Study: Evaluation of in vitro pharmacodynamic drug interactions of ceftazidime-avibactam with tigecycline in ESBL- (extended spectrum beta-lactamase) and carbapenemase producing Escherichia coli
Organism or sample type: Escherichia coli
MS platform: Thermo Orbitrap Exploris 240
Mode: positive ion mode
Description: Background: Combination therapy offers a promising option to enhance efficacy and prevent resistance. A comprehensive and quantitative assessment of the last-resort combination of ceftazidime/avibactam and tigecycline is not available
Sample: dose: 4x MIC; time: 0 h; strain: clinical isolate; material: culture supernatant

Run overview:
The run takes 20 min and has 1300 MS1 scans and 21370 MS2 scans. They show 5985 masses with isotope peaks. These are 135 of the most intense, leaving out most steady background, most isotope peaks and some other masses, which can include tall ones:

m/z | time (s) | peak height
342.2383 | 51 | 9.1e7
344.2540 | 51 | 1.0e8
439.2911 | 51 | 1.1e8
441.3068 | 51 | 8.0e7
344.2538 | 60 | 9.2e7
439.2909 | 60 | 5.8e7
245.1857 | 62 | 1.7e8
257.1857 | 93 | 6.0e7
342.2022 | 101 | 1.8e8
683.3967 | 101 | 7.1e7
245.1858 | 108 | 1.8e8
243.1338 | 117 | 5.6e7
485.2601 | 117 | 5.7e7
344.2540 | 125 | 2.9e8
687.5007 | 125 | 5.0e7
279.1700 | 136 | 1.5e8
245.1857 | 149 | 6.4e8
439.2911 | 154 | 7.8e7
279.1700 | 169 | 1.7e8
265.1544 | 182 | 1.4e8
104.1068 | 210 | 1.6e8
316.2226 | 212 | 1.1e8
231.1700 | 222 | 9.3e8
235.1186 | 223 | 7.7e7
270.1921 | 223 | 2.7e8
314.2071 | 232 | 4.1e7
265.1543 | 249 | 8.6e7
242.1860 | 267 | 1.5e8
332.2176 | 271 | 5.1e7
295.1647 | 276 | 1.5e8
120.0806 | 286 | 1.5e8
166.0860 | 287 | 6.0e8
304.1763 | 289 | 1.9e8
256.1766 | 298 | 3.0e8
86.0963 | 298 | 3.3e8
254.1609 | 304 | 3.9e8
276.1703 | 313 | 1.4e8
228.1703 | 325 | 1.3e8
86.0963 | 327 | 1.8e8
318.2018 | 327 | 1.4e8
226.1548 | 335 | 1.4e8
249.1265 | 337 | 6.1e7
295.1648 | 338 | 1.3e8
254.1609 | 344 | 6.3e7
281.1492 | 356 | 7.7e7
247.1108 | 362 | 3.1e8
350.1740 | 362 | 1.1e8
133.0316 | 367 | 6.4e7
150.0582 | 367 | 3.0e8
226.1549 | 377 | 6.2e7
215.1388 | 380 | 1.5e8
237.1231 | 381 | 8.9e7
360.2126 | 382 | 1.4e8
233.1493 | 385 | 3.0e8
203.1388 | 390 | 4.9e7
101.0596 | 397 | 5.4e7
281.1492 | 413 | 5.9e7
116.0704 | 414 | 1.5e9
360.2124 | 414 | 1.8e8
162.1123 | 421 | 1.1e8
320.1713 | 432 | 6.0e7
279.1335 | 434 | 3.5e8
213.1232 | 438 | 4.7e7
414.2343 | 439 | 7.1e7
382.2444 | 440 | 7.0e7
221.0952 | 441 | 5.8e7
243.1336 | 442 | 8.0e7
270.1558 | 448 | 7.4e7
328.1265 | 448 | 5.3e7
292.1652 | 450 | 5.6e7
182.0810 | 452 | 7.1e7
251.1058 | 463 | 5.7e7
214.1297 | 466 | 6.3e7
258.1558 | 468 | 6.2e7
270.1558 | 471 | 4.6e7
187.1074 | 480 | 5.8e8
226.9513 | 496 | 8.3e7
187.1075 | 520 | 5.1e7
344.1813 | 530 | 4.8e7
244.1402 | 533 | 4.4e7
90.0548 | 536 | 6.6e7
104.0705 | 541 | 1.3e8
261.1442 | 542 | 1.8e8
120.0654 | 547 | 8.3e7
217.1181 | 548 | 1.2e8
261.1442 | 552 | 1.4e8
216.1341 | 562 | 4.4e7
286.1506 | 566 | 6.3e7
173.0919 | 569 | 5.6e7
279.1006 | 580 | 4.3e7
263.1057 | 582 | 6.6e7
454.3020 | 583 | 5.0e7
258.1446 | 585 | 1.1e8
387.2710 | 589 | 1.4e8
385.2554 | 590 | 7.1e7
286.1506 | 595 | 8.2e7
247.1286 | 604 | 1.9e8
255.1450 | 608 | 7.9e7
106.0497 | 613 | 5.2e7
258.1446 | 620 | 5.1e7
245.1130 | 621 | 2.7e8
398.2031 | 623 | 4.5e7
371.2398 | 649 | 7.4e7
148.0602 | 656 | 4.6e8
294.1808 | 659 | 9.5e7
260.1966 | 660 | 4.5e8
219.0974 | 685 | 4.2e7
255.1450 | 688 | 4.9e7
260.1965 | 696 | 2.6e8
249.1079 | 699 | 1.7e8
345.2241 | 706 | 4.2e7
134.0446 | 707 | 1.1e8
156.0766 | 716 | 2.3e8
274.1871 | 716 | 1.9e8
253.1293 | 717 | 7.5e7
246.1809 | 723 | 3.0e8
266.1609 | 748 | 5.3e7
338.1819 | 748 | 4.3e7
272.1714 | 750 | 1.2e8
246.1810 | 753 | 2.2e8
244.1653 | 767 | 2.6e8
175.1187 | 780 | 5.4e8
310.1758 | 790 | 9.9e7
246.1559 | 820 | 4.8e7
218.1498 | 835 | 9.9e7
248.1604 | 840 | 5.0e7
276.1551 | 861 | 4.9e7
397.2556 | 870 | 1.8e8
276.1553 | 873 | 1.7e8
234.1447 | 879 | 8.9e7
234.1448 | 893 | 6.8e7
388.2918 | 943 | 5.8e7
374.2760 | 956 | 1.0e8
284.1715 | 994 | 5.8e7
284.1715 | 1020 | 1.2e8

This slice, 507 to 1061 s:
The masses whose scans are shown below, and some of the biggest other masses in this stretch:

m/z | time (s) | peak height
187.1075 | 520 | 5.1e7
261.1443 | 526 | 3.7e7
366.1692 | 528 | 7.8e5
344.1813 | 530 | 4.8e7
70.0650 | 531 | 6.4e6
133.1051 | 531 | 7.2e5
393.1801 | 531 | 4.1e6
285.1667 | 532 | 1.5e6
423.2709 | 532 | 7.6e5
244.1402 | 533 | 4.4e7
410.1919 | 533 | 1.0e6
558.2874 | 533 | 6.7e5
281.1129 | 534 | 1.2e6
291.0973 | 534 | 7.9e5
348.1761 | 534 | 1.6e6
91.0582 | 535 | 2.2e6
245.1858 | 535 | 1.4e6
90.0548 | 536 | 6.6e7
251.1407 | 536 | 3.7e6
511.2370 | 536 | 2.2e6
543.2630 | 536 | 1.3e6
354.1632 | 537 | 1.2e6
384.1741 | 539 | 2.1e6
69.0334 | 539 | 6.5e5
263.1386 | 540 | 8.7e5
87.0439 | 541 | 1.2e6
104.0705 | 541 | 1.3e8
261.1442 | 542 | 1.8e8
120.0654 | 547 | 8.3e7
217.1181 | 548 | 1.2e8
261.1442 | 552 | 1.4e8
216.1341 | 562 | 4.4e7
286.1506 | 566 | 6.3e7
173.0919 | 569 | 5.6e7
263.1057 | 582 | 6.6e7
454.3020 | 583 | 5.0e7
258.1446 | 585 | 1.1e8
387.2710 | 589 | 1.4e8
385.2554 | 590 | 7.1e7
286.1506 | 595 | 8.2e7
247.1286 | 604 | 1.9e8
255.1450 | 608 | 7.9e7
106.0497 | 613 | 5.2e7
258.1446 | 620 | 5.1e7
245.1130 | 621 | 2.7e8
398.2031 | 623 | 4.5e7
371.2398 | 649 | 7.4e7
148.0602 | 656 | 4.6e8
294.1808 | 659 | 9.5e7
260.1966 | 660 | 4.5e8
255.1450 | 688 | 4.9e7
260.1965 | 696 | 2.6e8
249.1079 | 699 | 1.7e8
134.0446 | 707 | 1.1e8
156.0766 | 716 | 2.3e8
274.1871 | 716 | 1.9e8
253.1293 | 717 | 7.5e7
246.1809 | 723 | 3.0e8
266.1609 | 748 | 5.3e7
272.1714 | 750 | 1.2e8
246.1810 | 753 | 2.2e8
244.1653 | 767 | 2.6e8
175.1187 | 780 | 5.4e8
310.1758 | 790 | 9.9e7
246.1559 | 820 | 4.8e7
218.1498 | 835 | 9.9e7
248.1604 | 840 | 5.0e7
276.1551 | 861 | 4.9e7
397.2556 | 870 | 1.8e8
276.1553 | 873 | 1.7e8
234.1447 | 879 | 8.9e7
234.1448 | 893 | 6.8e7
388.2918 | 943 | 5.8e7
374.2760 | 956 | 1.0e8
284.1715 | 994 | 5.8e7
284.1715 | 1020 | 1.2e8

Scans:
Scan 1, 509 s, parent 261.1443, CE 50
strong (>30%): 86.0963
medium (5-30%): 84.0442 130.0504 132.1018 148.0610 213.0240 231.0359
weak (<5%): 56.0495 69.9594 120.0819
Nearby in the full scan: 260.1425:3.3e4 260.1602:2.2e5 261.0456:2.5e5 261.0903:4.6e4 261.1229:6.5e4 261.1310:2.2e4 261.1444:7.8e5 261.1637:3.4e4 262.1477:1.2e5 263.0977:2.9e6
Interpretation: Likely Leu-Glu, CC(C)CC(N)C(=O)NC(CCC(=O)O)C(=O)O or a close isomer (C11H20N2O5, [M+H]+). (p = 0.86).
Peak assignments: 148.0610 C5H10NO4+ | 132.1018 C6H14NO2+ | 130.0504 C5H8NO3+ | 86.0963 C5H12N+ | 84.0442 C4H6NO+ | 56.0495 C3H6N+

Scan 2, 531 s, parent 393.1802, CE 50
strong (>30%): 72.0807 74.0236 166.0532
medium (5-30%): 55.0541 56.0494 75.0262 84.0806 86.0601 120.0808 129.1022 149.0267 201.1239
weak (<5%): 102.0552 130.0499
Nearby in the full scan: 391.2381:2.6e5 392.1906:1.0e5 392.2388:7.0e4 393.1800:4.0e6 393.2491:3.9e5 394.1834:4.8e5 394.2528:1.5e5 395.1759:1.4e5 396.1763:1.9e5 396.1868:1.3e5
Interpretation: Best ion formula, uncertain: C15H29N4O6S+. (p = 0.85).
Peak assignments: 201.1239 C9H17N2O3+ | 166.0532 C5H12NO3S+ | 149.0267 C5H9O3S+ | 130.0499 C5H8NO3+ | 129.1022 C6H13N2O+ | 120.0808 C8H10N+ | 102.0552 C4H8NO2+ | 86.0601 C4H8NO+ | 84.0806 C5H10N+ | 74.0236 C2H4NO2+ | 72.0807 C4H10N+ | 56.0494 C3H6N+ | 55.0541 C4H7+

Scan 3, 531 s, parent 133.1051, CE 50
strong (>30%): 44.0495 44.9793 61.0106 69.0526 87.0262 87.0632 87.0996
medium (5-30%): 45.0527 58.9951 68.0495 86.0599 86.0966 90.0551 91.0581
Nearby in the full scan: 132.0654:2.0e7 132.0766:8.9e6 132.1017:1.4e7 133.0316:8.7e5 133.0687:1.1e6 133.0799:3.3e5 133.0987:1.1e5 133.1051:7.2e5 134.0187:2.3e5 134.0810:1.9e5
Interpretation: The ion is C6H14NO2+. What was isolated is the M+1 isotope of that ion. The spectrum may be mixed.

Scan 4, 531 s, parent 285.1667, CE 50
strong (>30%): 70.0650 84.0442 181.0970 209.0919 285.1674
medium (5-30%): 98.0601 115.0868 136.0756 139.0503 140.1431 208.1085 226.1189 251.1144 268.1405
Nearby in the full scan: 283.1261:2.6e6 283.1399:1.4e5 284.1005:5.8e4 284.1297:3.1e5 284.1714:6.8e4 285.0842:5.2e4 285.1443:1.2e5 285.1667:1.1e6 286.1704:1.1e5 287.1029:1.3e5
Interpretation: C11H21N6O3+; most likely C11H20N6O3 as [M+H]+. No structure assigned. (p = 0.86). Likely class: Carboxylic acids and derivatives.
Possible structures for C11H20N6O3 [M+H]+ (probability): N=C(N)NCCCC1NC(=O)C(CCC(N)=O)NC1=O (in silico): 0.14 | none of these: 0.86
Peak assignments: 285.1674 precursor | 268.1405 C11H18N5O3+ (NH3 lost) | 226.1189 C10H16N3O3+ (CH5N3 lost) | 208.1085 C10H14N3O2+ (CH7N3O lost) | 181.0970 C9H13N2O2+ | 139.0503 C6H7N2O2+ | 136.0756 C8H10NO+ | 115.0868 C5H11N2O+ | 98.0601 C5H8NO+ | 84.0442 C4H6NO+ | 70.0650 C4H8N+

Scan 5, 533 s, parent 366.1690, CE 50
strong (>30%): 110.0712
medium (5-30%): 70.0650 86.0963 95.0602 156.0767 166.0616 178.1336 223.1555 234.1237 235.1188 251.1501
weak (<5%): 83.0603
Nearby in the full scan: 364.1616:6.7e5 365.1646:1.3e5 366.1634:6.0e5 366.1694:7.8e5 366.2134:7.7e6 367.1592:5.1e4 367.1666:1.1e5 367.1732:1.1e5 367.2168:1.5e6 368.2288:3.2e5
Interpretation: C14H28N3O6S+; most likely C14H27N3O6S as [M+H]+. No structure assigned. (p = 0.92) Likely class: Polypeptides. A better scan would help confirm this. The spectrum may be mixed.
Possible structures for C14H27N3O6S [M+H]+ (probability): CC(C)C(NC(=O)C(N)C(C)O)C(=O)NC(CCS(C)=O)C(=O)O (in silico): 0.16 | none of these: 0.84
Peak assignments: 234.1237 C12H16N3O2+ | 178.1336 C10H16N3+ | 166.0616 C7H8N3O2+ | 156.0767 C6H10N3O2+ | 110.0712 C5H8N3+ | 95.0602 C5H7N2+ | 86.0963 C5H12N+ | 83.0603 C4H7N2+ | 70.0650 C4H8N+

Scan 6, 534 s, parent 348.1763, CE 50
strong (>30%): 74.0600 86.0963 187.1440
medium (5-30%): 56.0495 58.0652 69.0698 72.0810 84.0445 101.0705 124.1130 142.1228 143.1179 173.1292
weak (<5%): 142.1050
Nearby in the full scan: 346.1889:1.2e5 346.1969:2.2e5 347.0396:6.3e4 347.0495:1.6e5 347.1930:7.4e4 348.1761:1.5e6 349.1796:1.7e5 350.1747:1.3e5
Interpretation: Tentatively Thr-Ile-Asp, CCC(C)C(NC(=O)C(N)C(C)O)C(=O)NC(CC(=O)O)C(=O)O or a related isomer (C14H25N3O7, [M+H]+). (p = 0.59). Likely class: Polypeptides.
Peak assignments: 187.1440 C9H19N2O2+ | 173.1292 C8H17N2O2+ | 143.1179 C7H15N2O+ | 142.1228 C8H16NO+ | 101.0705 C4H9N2O+ | 86.0963 C5H12N+ | 84.0445 C4H6NO+ | 74.0600 C3H8NO+ | 72.0810 C4H10N+ | 69.0698 C5H9+ | 58.0652 C3H8N+ | 56.0495 C3H6N+

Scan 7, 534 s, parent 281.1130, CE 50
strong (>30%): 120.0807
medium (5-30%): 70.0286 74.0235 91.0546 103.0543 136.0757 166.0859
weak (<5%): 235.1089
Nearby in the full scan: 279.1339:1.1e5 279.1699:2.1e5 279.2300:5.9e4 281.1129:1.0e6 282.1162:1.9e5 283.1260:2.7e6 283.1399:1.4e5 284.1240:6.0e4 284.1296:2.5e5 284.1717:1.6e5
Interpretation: C13H17N2O5+; most likely C13H16N2O5 as [M+H]+. No structure assigned. (p = 1.00).
Possible structures for C13H16N2O5 [M+H]+ (probability): beta-aspartyl-phenylalanine, NC(CC(=O)NC(Cc1ccccc1)C(=O)O)C(=O)O: 0.12 | Asp-Phe, NC(CC(=O)O)C(=O)NC(Cc1ccccc1)C(=O)O: 0.09 | none of these: 0.79
Peak assignments: 166.0859 C9H12NO2+ | 136.0757 C8H10NO+ | 120.0807 C8H10N+ | 103.0543 C8H7+ | 91.0546 C7H7+ | 74.0235 C2H4NO2+ | 70.0286 C3H4NO+

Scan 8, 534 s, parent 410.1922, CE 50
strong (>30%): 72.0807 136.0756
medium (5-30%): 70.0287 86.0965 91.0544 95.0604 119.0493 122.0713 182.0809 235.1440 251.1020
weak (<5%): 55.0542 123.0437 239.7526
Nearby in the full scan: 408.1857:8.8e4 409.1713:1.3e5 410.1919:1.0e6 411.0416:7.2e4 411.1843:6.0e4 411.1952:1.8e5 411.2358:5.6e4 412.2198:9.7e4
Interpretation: Tentatively Tyr-Leu-Asp, CC(C)CC(NC(=O)C(N)Cc1ccc(O)cc1)C(=O)NC(CC(=O)O)C(=O)O or a related isomer (C19H27N3O7, [M+H]+). (p = 0.51). Likely class: Polypeptides.
Peak assignments: 251.1020 C12H15N2O4+ | 235.1440 C13H19N2O2+ | 182.0809 C9H12NO3+ | 136.0756 C8H10NO+ | 123.0437 C7H7O2+ | 122.0713 C6H8N3+ | 119.0493 C8H7O+ | 95.0604 C5H7N2+ | 91.0544 C7H7+ | 86.0965 C5H12N+ | 72.0807 C4H10N+ | 70.0287 C3H4NO+ | 55.0542 C4H7+

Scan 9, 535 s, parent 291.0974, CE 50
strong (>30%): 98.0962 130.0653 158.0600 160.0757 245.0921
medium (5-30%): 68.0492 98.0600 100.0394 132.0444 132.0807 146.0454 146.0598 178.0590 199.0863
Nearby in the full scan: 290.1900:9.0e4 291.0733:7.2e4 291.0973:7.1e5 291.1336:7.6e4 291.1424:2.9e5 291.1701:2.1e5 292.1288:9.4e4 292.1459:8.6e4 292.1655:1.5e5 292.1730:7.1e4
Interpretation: C14H15N2O5+; most likely C14H14N2O5 as [M+H]+. No structure assigned. (p = 0.92) The spectrum may be mixed.
Peak assignments: 245.0921 C13H13N2O3+ (CH2O2 lost) | 199.0863 C12H11N2O+ (C2H4O4 lost) | 160.0757 C10H10NO+ | 158.0600 C10H8NO+ | 146.0598 C9H8NO+ | 146.0454 C5H8NO4+ | 132.0807 C9H10N+ | 132.0444 C8H6NO+ | 130.0653 C9H8N+ | 100.0394 C4H6NO2+ | 98.0600 C5H8NO+ | 68.0492 C4H6N+

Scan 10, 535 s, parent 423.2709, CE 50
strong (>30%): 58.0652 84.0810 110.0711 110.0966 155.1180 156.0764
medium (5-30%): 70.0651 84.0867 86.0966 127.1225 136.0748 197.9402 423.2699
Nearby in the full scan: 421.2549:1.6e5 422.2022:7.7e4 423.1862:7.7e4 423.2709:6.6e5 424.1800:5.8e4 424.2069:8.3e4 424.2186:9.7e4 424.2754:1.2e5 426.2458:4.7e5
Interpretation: Low-mass fragments fit 156.0764 C6H10N3O2+, 155.1180 C8H15N2O+, 127.1225 C7H15N2+, 110.0966 C7H12N+, 110.0711 C5H8N3+, 86.0966 C5H12N+, 84.0810 C5H10N+, 70.0651 C4H8N+, 58.0652 C3H8N+. Possible markers: 110.0711 (histidine immonium), 84.0810 (lysine or pipecolate immonium), 70.0651 (proline immonium).

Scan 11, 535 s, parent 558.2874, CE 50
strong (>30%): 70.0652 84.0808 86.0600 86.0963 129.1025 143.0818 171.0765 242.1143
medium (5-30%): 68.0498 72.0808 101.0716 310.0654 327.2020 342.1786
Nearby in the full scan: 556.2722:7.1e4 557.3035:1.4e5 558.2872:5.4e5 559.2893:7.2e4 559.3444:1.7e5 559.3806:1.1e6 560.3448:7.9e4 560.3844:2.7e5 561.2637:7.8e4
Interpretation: Best ion formula, uncertain: C23H40N7O9+. (p = 0.61).
Peak assignments: 342.1786 C16H26N2O6+• | 310.0654 C10H10N6O6+• | 171.0765 C7H11N2O3+ | 143.0818 C6H11N2O2+ | 129.1025 C6H13N2O+ | 101.0716 C4H9N2O+ | 86.0963 C5H12N+ | 86.0600 C4H8NO+ | 84.0808 C5H10N+ | 72.0808 C4H10N+ | 70.0652 C4H8N+ | 68.0498 C4H6N+

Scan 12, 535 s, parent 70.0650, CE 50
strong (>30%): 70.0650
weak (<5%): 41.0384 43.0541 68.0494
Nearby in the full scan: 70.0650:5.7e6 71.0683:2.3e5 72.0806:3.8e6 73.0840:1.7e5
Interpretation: The ion is C4H8N+. May be an in-source fragment. (p = 0.99).
Peak assignments: 70.0650 precursor | 43.0541 C3H7+ (HCN lost) | 41.0384 C3H5+ (CH3N lost)

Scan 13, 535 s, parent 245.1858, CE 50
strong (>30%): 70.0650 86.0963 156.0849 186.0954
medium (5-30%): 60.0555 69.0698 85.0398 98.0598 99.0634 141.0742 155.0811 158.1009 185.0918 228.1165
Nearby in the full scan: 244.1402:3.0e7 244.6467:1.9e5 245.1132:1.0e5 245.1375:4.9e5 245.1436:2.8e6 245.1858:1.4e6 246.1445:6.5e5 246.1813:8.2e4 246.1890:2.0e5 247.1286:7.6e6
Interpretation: C12H25N2O3+; most likely C12H24N2O3 as [M+H]+. No structure assigned. Much of the strong signal is not assigned to this ion. The spectrum may be mixed.

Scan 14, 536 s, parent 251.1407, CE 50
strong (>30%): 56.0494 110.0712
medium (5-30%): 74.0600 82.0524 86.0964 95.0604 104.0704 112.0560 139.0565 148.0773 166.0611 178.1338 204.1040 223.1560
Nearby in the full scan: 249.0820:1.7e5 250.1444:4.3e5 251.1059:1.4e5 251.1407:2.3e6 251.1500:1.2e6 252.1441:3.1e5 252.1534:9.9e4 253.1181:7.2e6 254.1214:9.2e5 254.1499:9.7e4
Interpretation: Low-mass fragments fit 104.0704 C4H10NO2+, 95.0604 C5H7N2+, 86.0964 C5H12N+, 74.0600 C3H8NO+, 56.0494 C3H6N+. Possible markers: 86.0964 (leucine or isoleucine immonium).

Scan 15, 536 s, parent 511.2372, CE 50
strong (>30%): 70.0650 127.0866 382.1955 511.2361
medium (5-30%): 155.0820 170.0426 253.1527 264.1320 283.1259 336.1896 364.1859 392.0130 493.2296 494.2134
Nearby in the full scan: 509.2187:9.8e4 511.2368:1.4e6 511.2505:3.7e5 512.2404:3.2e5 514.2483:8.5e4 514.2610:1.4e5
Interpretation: C21H36N4NaO9+; most likely C21H36N4O9 as [M+Na]+. No structure assigned. (p = 0.77).
Peak assignments: 511.2361 precursor | 382.1955 C16H29N3NaO6+ | 364.1859 C18H26N3O5+ | 336.1896 C15H27N3NaO4+ | 283.1259 C11H20N2NaO5+ | 264.1320 C11H19N3NaO3+ | 253.1527 C11H22N2NaO3+ | 170.0426 C5H9NNaO4+ | 127.0866 C6H11N2O+ | 70.0650 C4H8N+

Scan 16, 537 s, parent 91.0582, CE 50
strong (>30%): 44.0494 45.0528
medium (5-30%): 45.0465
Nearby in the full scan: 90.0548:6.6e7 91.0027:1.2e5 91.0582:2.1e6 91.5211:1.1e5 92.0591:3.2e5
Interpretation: The ion is C3H8NO2+. What was isolated is the M+1 isotope of that ion.

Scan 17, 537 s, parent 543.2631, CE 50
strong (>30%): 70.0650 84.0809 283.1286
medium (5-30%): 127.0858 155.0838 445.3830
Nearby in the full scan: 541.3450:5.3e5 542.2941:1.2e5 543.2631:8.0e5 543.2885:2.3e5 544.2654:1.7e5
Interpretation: Likely Leu-Glu, CC(C)CC(N)C(=O)NC(CCC(=O)O)C(=O)O or a close isomer (C11H20N2O5, [2M+Na]+). (p = 0.80). Likely class: Carboxylic acids and derivatives. This ion alone may not settle the call.
Peak assignments: 283.1286 C13H19N2O5+ | 127.0858 C6H11N2O+ | 84.0809 C5H10N+ | 70.0650 C4H8N+

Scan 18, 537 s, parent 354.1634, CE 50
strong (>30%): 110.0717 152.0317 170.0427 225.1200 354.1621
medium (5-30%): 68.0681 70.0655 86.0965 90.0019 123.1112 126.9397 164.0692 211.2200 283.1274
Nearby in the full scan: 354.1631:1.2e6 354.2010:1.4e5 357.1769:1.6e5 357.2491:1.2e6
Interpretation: C14H25N3NaO6+; most likely C14H25N3O6 as [M+Na]+. No structure assigned. A better scan would help confirm this. (p = 0.93).
Peak assignments: 354.1621 precursor | 225.1200 C9H18N2NaO3+ | 170.0427 C5H9NNaO4+ | 152.0317 C5H7NNaO3+ | 110.0717 C5H8N3+ | 86.0965 C5H12N+ | 70.0655 C4H8N+

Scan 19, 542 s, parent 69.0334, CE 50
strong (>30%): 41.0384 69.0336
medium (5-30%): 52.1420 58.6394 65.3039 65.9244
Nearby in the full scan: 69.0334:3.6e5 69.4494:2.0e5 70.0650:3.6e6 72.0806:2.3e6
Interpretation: The ion is C4H5O+. This ion alone may not settle the call. (p = 0.98).
Peak assignments: 69.0336 precursor | 41.0384 C3H5+ (CO lost)

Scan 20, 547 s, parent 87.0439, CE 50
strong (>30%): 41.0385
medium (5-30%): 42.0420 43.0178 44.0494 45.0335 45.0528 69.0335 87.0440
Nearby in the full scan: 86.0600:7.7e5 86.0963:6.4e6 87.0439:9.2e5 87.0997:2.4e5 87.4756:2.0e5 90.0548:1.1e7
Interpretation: The ion is C4H7O2+. May be an in-source fragment. (p = 1.00).
Peak assignments: 87.0440 precursor | 69.0335 C4H5O+ (H2O lost) | 45.0335 C2H5O+ (C2H2O lost) | 43.0178 C2H3O+ (C2H4O lost) | 41.0385 C3H5+ (CH2O2 lost)

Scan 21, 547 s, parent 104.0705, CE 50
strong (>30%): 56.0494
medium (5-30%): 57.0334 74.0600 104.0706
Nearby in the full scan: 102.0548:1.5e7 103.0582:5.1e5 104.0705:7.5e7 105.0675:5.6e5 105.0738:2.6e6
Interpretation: The ion is C4H10NO2+. (p = 1.00).
Peak assignments: 104.0706 precursor | 74.0600 C3H8NO+ (CH2O lost) | 57.0334 C3H5O+ (CH5NO lost) | 56.0494 C3H6N+ (CH4O2 lost)

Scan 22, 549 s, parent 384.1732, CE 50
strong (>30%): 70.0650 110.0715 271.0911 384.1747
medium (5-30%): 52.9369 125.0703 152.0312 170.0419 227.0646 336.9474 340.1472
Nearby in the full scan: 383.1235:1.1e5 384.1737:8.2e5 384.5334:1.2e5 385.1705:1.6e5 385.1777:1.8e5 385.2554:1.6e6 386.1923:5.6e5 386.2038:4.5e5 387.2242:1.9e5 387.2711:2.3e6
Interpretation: C15H27N3NaO7+; most likely C15H27N3O7 as [M+Na]+. No structure assigned. (p = 0.94).
Peak assignments: 384.1747 precursor | 340.1472 C13H23N3NaO6+ (C2H4O lost) | 227.0646 C7H12N2NaO5+ | 170.0419 C5H9NNaO4+ | 152.0312 C5H7NNaO3+ | 125.0703 C6H9N2O+ | 110.0715 C5H8N3+ | 70.0650 C4H8N+

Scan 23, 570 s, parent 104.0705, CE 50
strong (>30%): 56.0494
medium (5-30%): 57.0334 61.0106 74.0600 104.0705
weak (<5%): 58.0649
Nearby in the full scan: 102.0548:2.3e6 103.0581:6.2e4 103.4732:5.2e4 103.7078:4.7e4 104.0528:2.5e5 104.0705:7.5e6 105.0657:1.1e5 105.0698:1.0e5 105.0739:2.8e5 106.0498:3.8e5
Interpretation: The ion is C4H10NO2+. (p = 1.00).
Peak assignments: 104.0705 precursor | 74.0600 C3H8NO+ (CH2O lost) | 58.0649 C3H8N+ (CH2O2 lost) | 57.0334 C3H5O+ (CH5NO lost) | 56.0494 C3H6N+ (CH4O2 lost)

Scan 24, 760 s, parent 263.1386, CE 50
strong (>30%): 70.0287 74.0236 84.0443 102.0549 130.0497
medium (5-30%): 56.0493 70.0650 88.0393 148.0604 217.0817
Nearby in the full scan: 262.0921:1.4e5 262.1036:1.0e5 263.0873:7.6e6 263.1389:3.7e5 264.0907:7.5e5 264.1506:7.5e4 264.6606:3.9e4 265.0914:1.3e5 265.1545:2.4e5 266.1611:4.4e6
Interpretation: Best ion formula, uncertain: C14H19N2O3+. May be an in-source fragment. (p = 0.81) The spectrum may be mixed.
Peak assignments: 130.0497 C5H8NO3+ | 102.0549 C4H8NO2+ | 88.0393 C3H6NO2+ | 84.0443 C4H6NO+ | 74.0236 C2H4NO2+ | 70.0650 C4H8N+ | 70.0287 C3H4NO+ | 56.0493 C3H6N+

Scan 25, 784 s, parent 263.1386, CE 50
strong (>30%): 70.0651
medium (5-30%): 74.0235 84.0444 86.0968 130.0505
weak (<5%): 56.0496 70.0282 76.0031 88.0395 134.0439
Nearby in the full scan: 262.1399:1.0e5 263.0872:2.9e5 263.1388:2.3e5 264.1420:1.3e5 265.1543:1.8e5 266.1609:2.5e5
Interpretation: Low-mass fragments fit 86.0968 C5H12N+, 84.0444 C4H6NO+, 74.0235 C2H4NO2+, 70.0651 C4H8N+. Possible markers: 84.0444 (glutamate or glutamine fragment), 70.0651 (proline immonium). The spectrum may be mixed.

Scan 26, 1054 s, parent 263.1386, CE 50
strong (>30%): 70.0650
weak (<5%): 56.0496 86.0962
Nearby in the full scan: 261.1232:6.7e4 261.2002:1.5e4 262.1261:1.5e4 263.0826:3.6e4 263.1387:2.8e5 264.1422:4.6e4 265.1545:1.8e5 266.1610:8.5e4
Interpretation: Best ion formula, uncertain: C14H19N2O3+. (p = 0.80).
Peak assignments: 86.0962 C5H12N+ | 70.0650 C4H8N+ | 56.0496 C3H6N+

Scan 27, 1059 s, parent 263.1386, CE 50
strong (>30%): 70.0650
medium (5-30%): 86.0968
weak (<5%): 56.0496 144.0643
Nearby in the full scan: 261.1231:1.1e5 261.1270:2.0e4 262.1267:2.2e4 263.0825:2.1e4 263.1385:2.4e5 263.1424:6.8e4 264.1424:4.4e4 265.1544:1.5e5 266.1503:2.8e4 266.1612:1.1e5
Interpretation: Best ion formula, uncertain: C14H19N2O3+. (p = 0.80).
Peak assignments: 86.0968 C5H12N+ | 70.0650 C4H8N+ | 56.0496 C3H6N+

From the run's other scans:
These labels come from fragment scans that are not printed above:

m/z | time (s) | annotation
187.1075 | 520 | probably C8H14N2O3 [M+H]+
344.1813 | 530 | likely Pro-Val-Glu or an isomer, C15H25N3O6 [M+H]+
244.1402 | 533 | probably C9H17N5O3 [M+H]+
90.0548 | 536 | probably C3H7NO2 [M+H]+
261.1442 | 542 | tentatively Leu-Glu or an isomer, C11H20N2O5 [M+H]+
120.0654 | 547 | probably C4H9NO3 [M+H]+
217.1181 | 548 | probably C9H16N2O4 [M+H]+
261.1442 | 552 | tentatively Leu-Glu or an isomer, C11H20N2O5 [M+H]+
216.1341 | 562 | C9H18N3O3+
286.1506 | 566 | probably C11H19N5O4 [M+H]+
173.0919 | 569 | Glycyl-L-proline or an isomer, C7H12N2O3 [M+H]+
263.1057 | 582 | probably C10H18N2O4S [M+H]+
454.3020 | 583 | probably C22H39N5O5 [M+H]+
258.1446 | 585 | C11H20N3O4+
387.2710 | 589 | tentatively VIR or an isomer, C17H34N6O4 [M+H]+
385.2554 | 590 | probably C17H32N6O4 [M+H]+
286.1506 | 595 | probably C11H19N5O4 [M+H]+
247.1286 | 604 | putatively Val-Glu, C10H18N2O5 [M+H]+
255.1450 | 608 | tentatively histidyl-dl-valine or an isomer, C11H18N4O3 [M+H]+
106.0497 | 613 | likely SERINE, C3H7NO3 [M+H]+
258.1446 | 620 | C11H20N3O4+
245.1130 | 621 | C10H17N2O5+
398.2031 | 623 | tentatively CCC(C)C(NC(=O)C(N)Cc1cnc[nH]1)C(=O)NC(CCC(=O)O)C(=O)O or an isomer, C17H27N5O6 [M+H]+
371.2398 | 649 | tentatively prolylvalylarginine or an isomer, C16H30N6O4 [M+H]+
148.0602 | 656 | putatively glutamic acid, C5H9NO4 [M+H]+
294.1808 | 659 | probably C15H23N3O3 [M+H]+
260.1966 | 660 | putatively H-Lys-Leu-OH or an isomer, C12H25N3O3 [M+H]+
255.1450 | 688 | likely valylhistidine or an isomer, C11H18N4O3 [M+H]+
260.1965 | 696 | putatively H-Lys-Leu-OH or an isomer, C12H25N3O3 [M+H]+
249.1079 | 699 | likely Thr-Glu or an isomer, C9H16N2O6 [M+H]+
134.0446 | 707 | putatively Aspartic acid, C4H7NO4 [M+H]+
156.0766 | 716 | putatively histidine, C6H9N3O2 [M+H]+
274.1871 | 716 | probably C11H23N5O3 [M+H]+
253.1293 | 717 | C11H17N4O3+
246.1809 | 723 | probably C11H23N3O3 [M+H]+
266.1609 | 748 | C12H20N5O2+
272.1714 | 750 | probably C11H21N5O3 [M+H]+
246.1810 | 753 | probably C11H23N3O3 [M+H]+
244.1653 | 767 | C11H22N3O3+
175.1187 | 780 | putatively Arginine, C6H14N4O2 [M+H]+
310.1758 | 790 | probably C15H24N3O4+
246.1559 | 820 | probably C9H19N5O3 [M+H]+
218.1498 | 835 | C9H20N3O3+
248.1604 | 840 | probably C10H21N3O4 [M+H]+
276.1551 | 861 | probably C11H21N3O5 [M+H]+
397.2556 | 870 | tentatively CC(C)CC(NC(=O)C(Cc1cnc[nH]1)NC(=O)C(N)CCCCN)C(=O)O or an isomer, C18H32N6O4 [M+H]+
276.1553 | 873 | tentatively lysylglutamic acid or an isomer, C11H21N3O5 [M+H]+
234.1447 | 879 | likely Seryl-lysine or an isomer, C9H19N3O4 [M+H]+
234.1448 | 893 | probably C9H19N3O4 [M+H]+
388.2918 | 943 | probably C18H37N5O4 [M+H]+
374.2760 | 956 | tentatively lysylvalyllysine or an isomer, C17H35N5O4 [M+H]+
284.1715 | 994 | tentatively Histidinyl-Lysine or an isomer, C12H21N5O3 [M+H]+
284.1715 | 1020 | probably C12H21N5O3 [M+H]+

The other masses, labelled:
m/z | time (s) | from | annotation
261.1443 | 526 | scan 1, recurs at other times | likely Leu-Glu or an isomer, C11H20N2O5 [M+H]+ (perhaps background, or a peak's tail)
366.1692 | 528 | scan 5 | probably C14H27N3O6S [M+H]+ (the spectrum may be mixed)
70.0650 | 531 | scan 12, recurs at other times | C4H8N+ (perhaps background, or a peak's tail)
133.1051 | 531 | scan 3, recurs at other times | perhaps an isotope peak of C6H14NO2+ (perhaps background, or a peak's tail)
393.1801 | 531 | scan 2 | tentatively C15H29N4O6S+
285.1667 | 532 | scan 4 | probably C11H20N6O3 [M+H]+
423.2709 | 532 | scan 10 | unlabelled
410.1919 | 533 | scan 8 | tentatively Tyr-Leu-Asp or an isomer, C19H27N3O7 [M+H]+
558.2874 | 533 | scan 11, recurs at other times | tentatively C23H40N7O9+ (perhaps background, or a peak's tail)
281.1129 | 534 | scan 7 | probably C13H16N2O5 [M+H]+
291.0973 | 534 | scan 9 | probably C14H14N2O5 [M+H]+ (the spectrum may be mixed)
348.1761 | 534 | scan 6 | tentatively Thr-Ile-Asp or an isomer, C14H25N3O7 [M+H]+
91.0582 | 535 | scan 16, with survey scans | probably an isotope peak of 90.0548
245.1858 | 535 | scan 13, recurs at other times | probably C12H24N2O3 [M+H]+ (the spectrum may be mixed) (perhaps background, or a peak's tail)
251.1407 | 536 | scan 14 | unlabelled
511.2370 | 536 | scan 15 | probably C21H36N4O9 [M+Na]+
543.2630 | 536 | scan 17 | likely Leu-Glu or an isomer, C11H20N2O5 [2M+Na]+
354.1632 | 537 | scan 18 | probably C14H25N3O6 [M+Na]+
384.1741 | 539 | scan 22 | probably C15H27N3O7 [M+Na]+
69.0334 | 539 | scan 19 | probably C4H5O+
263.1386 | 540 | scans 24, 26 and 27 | tentatively C14H19N2O3+ (the spectrum may be mixed)
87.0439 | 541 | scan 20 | C4H7O2+
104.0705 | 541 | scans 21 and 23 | C4H10NO2+